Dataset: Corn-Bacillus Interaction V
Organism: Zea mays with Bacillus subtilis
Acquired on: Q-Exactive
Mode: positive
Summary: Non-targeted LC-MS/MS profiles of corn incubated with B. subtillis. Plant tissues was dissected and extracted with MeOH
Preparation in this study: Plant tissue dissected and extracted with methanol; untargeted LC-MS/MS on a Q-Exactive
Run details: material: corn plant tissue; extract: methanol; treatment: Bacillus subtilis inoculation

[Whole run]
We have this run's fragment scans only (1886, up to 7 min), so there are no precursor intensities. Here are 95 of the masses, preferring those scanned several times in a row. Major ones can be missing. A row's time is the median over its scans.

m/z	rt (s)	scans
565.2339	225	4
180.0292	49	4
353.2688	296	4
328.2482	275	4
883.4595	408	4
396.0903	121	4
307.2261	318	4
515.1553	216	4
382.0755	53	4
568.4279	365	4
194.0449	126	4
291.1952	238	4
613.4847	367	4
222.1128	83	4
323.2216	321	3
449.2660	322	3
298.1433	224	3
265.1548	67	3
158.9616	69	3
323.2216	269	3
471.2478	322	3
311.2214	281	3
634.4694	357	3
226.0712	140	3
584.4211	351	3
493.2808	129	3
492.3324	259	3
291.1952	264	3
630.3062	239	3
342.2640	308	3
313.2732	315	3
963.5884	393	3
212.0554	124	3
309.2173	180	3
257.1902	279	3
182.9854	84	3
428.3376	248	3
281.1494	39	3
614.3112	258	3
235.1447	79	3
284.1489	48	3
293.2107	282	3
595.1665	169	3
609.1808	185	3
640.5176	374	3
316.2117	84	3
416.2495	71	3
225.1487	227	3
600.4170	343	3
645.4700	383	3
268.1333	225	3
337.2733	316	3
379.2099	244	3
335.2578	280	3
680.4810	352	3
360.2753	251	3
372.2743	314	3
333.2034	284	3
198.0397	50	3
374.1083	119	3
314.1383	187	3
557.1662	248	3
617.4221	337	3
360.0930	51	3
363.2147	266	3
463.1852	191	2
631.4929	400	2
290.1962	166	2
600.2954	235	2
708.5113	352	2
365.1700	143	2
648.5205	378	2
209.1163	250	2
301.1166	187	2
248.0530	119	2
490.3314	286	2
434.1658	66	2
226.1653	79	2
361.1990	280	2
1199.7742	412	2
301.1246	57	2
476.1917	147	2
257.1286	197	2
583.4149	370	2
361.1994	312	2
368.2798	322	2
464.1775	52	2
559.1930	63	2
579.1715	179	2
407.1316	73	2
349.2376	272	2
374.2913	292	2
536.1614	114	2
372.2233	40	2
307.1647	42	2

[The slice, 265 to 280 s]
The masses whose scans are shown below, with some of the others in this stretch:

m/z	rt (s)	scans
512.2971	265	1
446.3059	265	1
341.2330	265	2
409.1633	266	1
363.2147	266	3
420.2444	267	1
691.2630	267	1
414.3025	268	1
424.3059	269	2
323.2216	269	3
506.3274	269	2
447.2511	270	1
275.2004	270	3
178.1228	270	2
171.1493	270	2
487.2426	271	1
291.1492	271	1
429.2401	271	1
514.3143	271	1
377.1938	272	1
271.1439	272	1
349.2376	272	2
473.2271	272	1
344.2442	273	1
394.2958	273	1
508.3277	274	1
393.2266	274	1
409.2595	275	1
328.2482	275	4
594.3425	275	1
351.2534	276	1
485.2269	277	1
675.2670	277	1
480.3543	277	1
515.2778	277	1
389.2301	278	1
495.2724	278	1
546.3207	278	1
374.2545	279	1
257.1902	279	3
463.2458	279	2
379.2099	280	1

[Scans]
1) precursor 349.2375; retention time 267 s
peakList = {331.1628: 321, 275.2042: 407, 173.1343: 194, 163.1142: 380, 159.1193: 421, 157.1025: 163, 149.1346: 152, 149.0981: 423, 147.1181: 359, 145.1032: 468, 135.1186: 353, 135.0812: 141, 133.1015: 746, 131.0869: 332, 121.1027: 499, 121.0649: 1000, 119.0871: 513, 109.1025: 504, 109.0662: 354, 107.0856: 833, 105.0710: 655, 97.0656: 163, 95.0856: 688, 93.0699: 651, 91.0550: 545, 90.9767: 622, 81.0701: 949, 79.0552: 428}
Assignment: By mass alone: 135.0812 C9H11O+, 133.1015 C10H13+, 121.0649 C8H9O+, 107.0856 C8H11+, 97.0656 C6H9O+, 95.0856 C7H11+, 93.0699 C7H9+, 91.0550 C7H7+, 81.0701 C6H9+. Commonly read as 91.0550 (benzyl or tropylium), though other structures fit. Formula candidates: C21H33O4+ 0.22. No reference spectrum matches.

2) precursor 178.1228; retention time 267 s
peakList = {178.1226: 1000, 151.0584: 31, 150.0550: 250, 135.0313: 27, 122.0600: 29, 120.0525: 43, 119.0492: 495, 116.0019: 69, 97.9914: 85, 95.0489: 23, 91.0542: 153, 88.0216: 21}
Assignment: Ion formula C11H16NO+; adduct and structure open.
Fragment ions: 178.1226: C11H16NO+ (precursor); 122.0600: C7H8NO+ (C4H8 lost); 119.0492: C8H7O+ (C3H9N lost); 95.0489: C6H7O+ (C5H9N lost); 91.0542: C7H7+ (C4H9NO lost)

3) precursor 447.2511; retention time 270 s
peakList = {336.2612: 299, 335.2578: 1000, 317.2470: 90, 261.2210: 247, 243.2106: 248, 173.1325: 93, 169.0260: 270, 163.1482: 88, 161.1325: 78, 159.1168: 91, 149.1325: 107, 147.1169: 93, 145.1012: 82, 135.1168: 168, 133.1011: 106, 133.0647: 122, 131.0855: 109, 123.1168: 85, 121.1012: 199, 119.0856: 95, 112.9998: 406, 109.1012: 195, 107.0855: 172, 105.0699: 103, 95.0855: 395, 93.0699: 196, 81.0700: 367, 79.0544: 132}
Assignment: Ion C22H40O7P+, likely [M+H]+ of C22H39O7P; structure open.
Fragment ions: 335.2578: C21H35O3+ (CH5O4P lost); 317.2470: C21H33O2+; 261.2210: C18H29O+ (C4H11O6P lost); 243.2106: C18H27+; 173.1325: C13H17+; 169.0260: C4H10O5P+; 163.1482: C12H19+; 161.1325: C12H17+; 159.1168: C12H15+; 149.1325: C11H17+; 147.1169: C11H15+; 145.1012: C11H13+; 135.1168: C10H15+; 133.1011: C10H13+; 133.0647: C9H9O+; 131.0855: C10H11+; 123.1168: C9H15+; 119.0856: C9H11+; 112.9998: CH6O4P+; 109.1012: C8H13+; 107.0855: C8H11+; 105.0699: C8H9+; 95.0855: C7H11+; 93.0699: C7H9+; 81.0700: C6H9+; 79.0544: C6H7+
Chance of each structure for C22H39O7P [M+H]+: CCC=CCC=CCC=CCCCCCCCC(=O)OCC(O)COP(=O)(O)OC (in silico): 0.11; CCC=CCC=CCC=CCCCCCCCC(=O)OC(CO)COP(=O)(O)OC (in silico): 0.04; something else: 0.85

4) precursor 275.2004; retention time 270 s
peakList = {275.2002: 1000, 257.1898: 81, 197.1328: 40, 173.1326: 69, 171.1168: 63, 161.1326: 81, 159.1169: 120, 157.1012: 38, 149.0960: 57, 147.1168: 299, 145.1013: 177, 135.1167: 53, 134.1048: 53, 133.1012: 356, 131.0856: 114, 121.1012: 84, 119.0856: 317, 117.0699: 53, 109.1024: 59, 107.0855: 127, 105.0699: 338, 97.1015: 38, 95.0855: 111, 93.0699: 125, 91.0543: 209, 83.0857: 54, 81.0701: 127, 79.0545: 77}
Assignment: Ion formula C18H27O2+; adduct and structure open.
Fragment ions: 275.2002: C18H27O2+ (precursor); 257.1898: C18H25O+ (H2O lost); 197.1328: C15H17+; 173.1326: C13H17+ (C5H10O2 lost); 171.1168: C13H15+ (C5H12O2 lost); 161.1326: C12H17+ (C6H10O2 lost); 159.1169: C12H15+ (C6H12O2 lost); 157.1012: C12H13+ (C6H14O2 lost); 149.0960: C10H13O+ (C8H14O lost); 147.1168: C11H15+ (C7H12O2 lost); 145.1013: C11H13+ (C7H14O2 lost); 135.1167: C10H15+ (C8H12O2 lost); 133.1012: C10H13+ (C8H14O2 lost); 131.0856: C10H11+ (C8H16O2 lost); 119.0856: C9H11+ (C9H16O2 lost); 117.0699: C9H9+ (C9H18O2 lost); 107.0855: C8H11+ (C10H16O2 lost); 105.0699: C8H9+ (C10H18O2 lost); 97.1015: C7H13+ (C11H14O2 lost); 95.0855: C7H11+ (C11H16O2 lost); 93.0699: C7H9+ (C11H18O2 lost); 91.0543: C7H7+ (C11H20O2 lost); 83.0857: C6H11+ (C12H16O2 lost); 81.0701: C6H9+ (C12H18O2 lost); 79.0545: C6H7+ (C12H20O2 lost)

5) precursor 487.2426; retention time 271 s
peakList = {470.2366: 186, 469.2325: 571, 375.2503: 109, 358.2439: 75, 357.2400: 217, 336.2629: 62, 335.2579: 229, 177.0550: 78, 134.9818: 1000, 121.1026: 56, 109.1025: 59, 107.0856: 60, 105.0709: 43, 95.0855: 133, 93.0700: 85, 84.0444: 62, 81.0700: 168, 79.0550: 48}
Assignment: Best ion formula, uncertain: C22H41NaO8P+.
Fragment ions: 469.2325: C22H39NaO7P+ (H2O lost); 375.2503: C21H36NaO4+ (CH5O4P lost); 335.2579: C21H35O3+; 177.0550: C10H9O3+; 134.9818: CH5NaO4P+; 107.0856: C8H11+; 105.0709: C8H9+; 95.0855: C7H11+; 93.0700: C7H9+; 81.0700: C6H9+; 79.0550: C6H7+

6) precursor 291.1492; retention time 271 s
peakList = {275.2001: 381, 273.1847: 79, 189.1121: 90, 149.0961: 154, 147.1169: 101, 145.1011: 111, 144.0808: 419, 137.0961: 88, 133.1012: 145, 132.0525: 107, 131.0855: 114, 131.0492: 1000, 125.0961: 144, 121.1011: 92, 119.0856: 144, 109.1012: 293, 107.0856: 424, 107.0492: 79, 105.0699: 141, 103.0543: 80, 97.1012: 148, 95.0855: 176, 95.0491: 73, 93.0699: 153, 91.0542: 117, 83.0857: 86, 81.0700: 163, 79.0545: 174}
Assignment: Formula C19H18N2O ([M+H]+), rings plus double bonds: 12. No structure assigned.
Fragment ions: 149.0961: C10H13O+ (C9H6N2 lost); 147.1169: C11H15+ (C8H4N2O lost); 145.1011: C11H13+ (C8H6N2O lost); 144.0808: C10H10N+ (C9H9NO lost); 137.0961: C9H13O+ (C10H6N2 lost); 133.1012: C10H13+ (C9H6N2O lost); 131.0855: C10H11+ (C9H8N2O lost); 131.0492: C9H7O+ (C10H12N2 lost); 125.0961: C8H13O+ (C11H6N2 lost); 119.0856: C9H11+ (C10H8N2O lost); 109.1012: C8H13+ (C11H6N2O lost); 107.0856: C8H11+ (C11H8N2O lost); 107.0492: C7H7O+ (C12H12N2 lost); 105.0699: C8H9+ (C11H10N2O lost); 103.0543: C8H7+ (C11H12N2O lost); 97.1012: C7H13+ (C12H6N2O lost); 95.0855: C7H11+ (C12H8N2O lost); 95.0491: C6H7O+ (C13H12N2 lost); 93.0699: C7H9+ (C12H10N2O lost); 91.0542: C7H7+; 83.0857: C6H11+; 81.0700: C6H9+; 79.0545: C6H7+

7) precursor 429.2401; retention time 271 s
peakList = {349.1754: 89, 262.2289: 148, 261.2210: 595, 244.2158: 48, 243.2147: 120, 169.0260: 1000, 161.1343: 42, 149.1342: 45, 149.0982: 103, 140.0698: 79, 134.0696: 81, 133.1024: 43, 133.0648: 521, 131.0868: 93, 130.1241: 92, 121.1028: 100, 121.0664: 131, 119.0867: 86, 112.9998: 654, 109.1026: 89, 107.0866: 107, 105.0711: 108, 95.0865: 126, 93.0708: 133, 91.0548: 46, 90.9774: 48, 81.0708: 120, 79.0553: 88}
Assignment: Comes out with scan 3, and the two masses fit one molecule, C22H39O7P, as [M+H]+ there and [M+H-H2O]+ here. Without that clue: Ion C27H34NaO3+, likely [M+Na]+ of C27H34O3; structure open. This ion alone may not settle the call.
Fragment ions: 262.2289: C18H30O+•; 261.2210: C18H29O+ (C9H5NaO2 lost); 169.0260: C9H6NaO2+; 133.0648: C9H9O+; 95.0865: C7H11+; 93.0708: C7H9+; 91.0548: C7H7+; 81.0708: C6H9+

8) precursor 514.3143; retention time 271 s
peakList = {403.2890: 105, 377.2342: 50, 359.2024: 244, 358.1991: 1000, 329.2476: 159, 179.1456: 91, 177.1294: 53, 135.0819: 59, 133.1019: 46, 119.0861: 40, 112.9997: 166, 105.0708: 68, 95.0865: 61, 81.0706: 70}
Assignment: Best ion formula, uncertain: C28H45NNaO6+. This ion alone may not settle the call.
Fragment ions: 377.2342: C22H33O5+ (C6H12NNaO lost); 358.1991: C19H29NNaO4+ (C9H16O2 lost); 329.2476: C22H33O2+ (C6H12NNaO4 lost); 133.1019: C10H13+; 119.0861: C9H11+; 105.0708: C8H9+; 95.0865: C7H11+; 81.0706: C6H9+

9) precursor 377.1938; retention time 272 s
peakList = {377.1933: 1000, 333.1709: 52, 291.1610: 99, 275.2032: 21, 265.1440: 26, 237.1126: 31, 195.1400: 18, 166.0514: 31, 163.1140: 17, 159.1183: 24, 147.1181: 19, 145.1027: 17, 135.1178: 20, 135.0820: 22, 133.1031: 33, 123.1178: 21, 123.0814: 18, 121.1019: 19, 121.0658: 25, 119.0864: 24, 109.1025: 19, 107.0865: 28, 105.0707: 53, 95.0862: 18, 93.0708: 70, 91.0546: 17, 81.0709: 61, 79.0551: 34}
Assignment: Ion C19H30NaO6+, likely [M+Na]+ of C19H30O6; structure open.

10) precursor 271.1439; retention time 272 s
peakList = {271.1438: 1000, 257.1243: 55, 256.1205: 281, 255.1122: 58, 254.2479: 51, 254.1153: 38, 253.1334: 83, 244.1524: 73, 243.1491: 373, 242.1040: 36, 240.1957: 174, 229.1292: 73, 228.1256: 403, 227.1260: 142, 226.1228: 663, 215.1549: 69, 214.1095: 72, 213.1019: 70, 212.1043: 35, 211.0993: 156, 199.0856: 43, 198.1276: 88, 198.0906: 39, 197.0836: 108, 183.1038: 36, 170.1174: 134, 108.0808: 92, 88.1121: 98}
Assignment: Ion C16H19N2O2+, likely [M+H]+ of C16H18N2O2; structure open. This scan alone may not settle the call.
Fragment ions: 271.1438: C16H19N2O2+ (precursor); 256.1205: C15H16N2O2+•; 255.1122: C15H15N2O2+ (CH4 lost); 253.1334: C16H17N2O+ (H2O lost); 243.1491: C15H19N2O+ (CO lost); 228.1256: C14H16N2O+•; 226.1228: C15H16NO+ (CH3NO lost); 215.1549: C14H19N2+ (C2O2 lost); 214.1095: C13H14N2O+•; 213.1019: C13H13N2O+ (C3H6O lost); 211.0993: C14H13NO+•; 199.0856: C12H11N2O+ (C4H8O lost); 198.1276: C14H16N+ (C2H3NO2 lost); 198.0906: C13H12NO+ (C3H7NO lost); 197.0836: C13H11NO+•; 108.0808: C7H10N+ (C9H9NO2 lost)

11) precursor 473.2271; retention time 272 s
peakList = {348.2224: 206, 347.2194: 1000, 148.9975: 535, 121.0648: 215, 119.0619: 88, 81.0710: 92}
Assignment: Best ion formula, uncertain: C21H39NaO8P+.
Fragment ions: 347.2194: C19H32NaO4+ (C2H7O4P lost); 148.9975: C2H7NaO4P+; 121.0648: C8H9O+
Chance of each structure for C21H39O8P [M+Na]+: CCC=CCCCCCCCC(=O)OC(COC(=O)CCC)COP(=O)(O)OCC: 0.10; something else: 0.90

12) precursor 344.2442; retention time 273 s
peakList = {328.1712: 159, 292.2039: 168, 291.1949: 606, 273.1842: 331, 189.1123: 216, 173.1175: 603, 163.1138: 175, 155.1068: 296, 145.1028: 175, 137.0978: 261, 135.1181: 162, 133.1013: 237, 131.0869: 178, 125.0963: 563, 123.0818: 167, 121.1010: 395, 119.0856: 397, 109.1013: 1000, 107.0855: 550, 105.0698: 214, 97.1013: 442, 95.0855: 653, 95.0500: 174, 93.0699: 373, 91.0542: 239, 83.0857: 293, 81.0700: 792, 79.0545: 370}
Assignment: Ion C18H34NO5+, likely [M+NH4]+ of C18H30O5; structure open.
Fragment ions: 292.2039: C18H28O3+•; 291.1949: C18H27O3+ (2 H2O + NH3 lost); 273.1842: C18H25O2+; 189.1123: C9H17O4+ (C9H17NO lost); 173.1175: C9H17O3+ (C9H17NO2 lost); 155.1068: C9H15O2+ (C9H19NO3 lost); 133.1013: C10H13+; 125.0963: C8H13O+; 119.0856: C9H11+; 109.1013: C8H13+; 107.0855: C8H11+; 105.0698: C8H9+; 97.1013: C7H13+; 95.0855: C7H11+; 95.0500: C6H7O+; 93.0699: C7H9+; 91.0542: C7H7+; 83.0857: C6H11+; 81.0700: C6H9+; 79.0545: C6H7+

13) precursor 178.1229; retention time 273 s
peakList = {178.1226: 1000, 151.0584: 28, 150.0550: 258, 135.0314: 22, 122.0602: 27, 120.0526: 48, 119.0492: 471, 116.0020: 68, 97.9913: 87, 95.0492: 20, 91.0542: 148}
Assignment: Ion formula C11H16NO+; adduct and structure open.
Fragment ions: 178.1226: C11H16NO+ (precursor); 122.0602: C7H8NO+ (C4H8 lost); 119.0492: C8H7O+ (C3H9N lost); 95.0492: C6H7O+ (C5H9N lost); 91.0542: C7H7+ (C4H9NO lost)

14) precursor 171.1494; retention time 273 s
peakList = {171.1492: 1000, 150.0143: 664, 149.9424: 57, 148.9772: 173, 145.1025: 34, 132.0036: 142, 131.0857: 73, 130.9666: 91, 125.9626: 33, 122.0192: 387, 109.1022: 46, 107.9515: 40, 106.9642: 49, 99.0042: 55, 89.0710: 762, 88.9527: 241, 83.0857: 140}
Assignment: Best ion formula, uncertain: C9H19N2O+. The call may need more than this one scan.

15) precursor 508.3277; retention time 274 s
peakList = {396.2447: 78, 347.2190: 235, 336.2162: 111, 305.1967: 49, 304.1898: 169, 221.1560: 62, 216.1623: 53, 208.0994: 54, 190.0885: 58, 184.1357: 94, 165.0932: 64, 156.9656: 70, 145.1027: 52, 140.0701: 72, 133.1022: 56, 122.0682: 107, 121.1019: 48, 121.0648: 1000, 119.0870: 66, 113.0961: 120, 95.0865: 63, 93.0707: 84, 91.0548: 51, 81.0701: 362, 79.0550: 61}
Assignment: By mass alone: 121.0648 C8H9O+, 113.0961 C7H13O+, 93.0707 C7H9+, 91.0548 C7H7+, 81.0701 C6H9+, 79.0550 C6H7+. No confident formula. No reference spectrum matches.

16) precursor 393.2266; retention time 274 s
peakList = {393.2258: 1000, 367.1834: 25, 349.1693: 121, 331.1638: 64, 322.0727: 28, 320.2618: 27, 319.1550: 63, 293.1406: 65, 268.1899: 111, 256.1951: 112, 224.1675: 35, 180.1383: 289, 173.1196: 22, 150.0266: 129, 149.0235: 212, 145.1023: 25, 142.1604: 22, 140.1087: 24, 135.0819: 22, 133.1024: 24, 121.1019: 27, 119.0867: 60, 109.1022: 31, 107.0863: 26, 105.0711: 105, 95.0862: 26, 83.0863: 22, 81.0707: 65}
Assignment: Best ion formula, uncertain: C22H33O6+.

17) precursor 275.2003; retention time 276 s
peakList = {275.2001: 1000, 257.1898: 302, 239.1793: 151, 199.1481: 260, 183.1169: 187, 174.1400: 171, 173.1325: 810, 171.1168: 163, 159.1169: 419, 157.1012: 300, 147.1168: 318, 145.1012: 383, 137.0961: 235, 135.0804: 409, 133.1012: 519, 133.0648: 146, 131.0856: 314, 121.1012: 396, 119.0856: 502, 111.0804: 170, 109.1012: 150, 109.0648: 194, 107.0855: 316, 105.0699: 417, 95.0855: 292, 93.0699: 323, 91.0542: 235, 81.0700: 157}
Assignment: Ion formula C18H27O2+; adduct and structure open.
Fragment ions: 275.2001: C18H27O2+ (precursor); 257.1898: C18H25O+ (H2O lost); 239.1793: C18H23+ (2 H2O lost); 199.1481: C15H19+ (C3H8O2 lost); 174.1400: C13H18+•; 173.1325: C13H17+ (C5H10O2 lost); 171.1168: C13H15+ (C5H12O2 lost); 159.1169: C12H15+ (C6H12O2 lost); 157.1012: C12H13+ (C6H14O2 lost); 147.1168: C11H15+ (C7H12O2 lost); 145.1012: C11H13+ (C7H14O2 lost); 137.0961: C9H13O+ (C9H14O lost); 135.0804: C9H11O+ (C9H16O lost); 133.1012: C10H13+ (C8H14O2 lost); 133.0648: C9H9O+ (C9H18O lost); 131.0856: C10H11+ (C8H16O2 lost); 119.0856: C9H11+ (C9H16O2 lost); 111.0804: C7H11O+ (C11H16O lost); 109.1012: C8H13+ (C10H14O2 lost); 109.0648: C7H9O+ (C11H18O lost); 107.0855: C8H11+ (C10H16O2 lost); 105.0699: C8H9+ (C10H18O2 lost); 95.0855: C7H11+ (C11H16O2 lost); 93.0699: C7H9+ (C11H18O2 lost); 91.0542: C7H7+ (C11H20O2 lost); 81.0700: C6H9+ (C12H18O2 lost)

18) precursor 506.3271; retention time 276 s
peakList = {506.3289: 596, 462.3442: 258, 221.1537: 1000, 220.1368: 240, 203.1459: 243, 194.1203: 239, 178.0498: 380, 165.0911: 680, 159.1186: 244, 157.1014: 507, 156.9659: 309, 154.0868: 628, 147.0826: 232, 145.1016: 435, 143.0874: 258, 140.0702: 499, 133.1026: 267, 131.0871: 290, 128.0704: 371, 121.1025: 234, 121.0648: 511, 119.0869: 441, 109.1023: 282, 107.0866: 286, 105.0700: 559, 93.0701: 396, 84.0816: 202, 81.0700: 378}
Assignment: By mass alone: 157.1014 C12H13+, 154.0868 C8H12NO2+, 145.1016 C11H13+, 105.0700 C8H9+, 93.0701 C7H9+, 84.0816 C5H10N+, 81.0700 C6H9+. Commonly read as 84.0816 (lysine or pipecolate immonium), though other structures fit. No confident formula. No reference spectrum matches.

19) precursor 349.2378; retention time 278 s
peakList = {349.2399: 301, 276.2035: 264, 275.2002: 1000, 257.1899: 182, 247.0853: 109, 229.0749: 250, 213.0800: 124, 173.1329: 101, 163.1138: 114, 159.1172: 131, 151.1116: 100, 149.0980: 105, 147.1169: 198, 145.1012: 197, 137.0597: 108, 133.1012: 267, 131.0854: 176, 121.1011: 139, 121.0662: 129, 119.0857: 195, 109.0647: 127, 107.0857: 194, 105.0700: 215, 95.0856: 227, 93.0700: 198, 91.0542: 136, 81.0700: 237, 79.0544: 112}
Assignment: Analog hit: FA 18:2;O3 | [M+H-2H2O]+ | delta +56.0262 | +C3H4O. That gives C21H33O4+. Treat the relationship as a lead only.
Fragment ions: 349.2399: C21H33O4+ (precursor); 275.2002: C18H27O2+ (C3H6O2 lost); 257.1899: C18H25O+ (C3H8O3 lost); 173.1329: C13H17+ (C8H16O4 lost); 159.1172: C12H15+ (C9H18O4 lost); 151.1116: C10H15O+ (C11H18O3 lost); 147.1169: C11H15+; 145.1012: C11H13+; 133.1012: C10H13+; 131.0854: C10H11+; 119.0857: C9H11+; 109.0647: C7H9O+; 107.0857: C8H11+; 105.0700: C8H9+; 95.0856: C7H11+; 93.0700: C7H9+; 91.0542: C7H7+; 81.0700: C6H9+; 79.0544: C6H7+

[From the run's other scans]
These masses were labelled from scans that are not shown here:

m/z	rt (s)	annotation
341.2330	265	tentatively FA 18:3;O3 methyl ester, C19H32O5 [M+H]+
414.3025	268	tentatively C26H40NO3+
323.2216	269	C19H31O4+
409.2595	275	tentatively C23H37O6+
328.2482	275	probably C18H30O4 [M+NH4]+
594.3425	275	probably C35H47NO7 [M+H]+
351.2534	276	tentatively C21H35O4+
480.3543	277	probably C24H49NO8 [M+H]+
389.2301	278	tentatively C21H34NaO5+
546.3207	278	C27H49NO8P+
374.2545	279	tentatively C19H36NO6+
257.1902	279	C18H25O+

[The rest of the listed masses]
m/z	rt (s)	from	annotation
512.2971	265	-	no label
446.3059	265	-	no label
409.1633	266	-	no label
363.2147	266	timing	probably [M+Na]+ of the molecule that gives 341.2330 (tentatively FA 18:3;O3 methyl ester)
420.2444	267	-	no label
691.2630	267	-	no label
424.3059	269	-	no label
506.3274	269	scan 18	no label
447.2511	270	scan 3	probably C22H39O7P [M+H]+
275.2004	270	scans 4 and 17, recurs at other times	C18H27O2+ (perhaps background, or a peak's tail)
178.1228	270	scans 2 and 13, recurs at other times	C11H16NO+ (perhaps background, or a peak's tail)
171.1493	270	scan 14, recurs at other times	tentatively C9H19N2O+ (perhaps background, or a peak's tail)
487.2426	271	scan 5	tentatively C22H41NaO8P+
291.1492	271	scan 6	probably C19H18N2O [M+H]+
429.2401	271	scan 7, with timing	probably C27H34O3 [M+Na]+, though it may just be [M+H-H2O]+ of the molecule that gives 447.2511 (C22H39O7P)
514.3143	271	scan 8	tentatively C28H45NNaO6+
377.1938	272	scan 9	probably C19H30O6 [M+Na]+
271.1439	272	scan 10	probably C16H18N2O2 [M+H]+
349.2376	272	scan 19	C21H33O4+
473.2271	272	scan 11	tentatively C21H39NaO8P+
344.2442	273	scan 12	probably C18H30O5 [M+NH4]+
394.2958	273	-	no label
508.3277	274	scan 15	no label
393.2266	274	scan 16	tentatively C22H33O6+
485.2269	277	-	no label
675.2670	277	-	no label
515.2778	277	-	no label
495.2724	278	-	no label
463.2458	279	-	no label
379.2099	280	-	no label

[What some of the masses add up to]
- At 265 s, 2 masses probably come from one molecule, tentatively FA 18:3;O3 methyl ester (C19H32O5): 341.2330 [M+H]+ and 363.2147 [M+Na]+.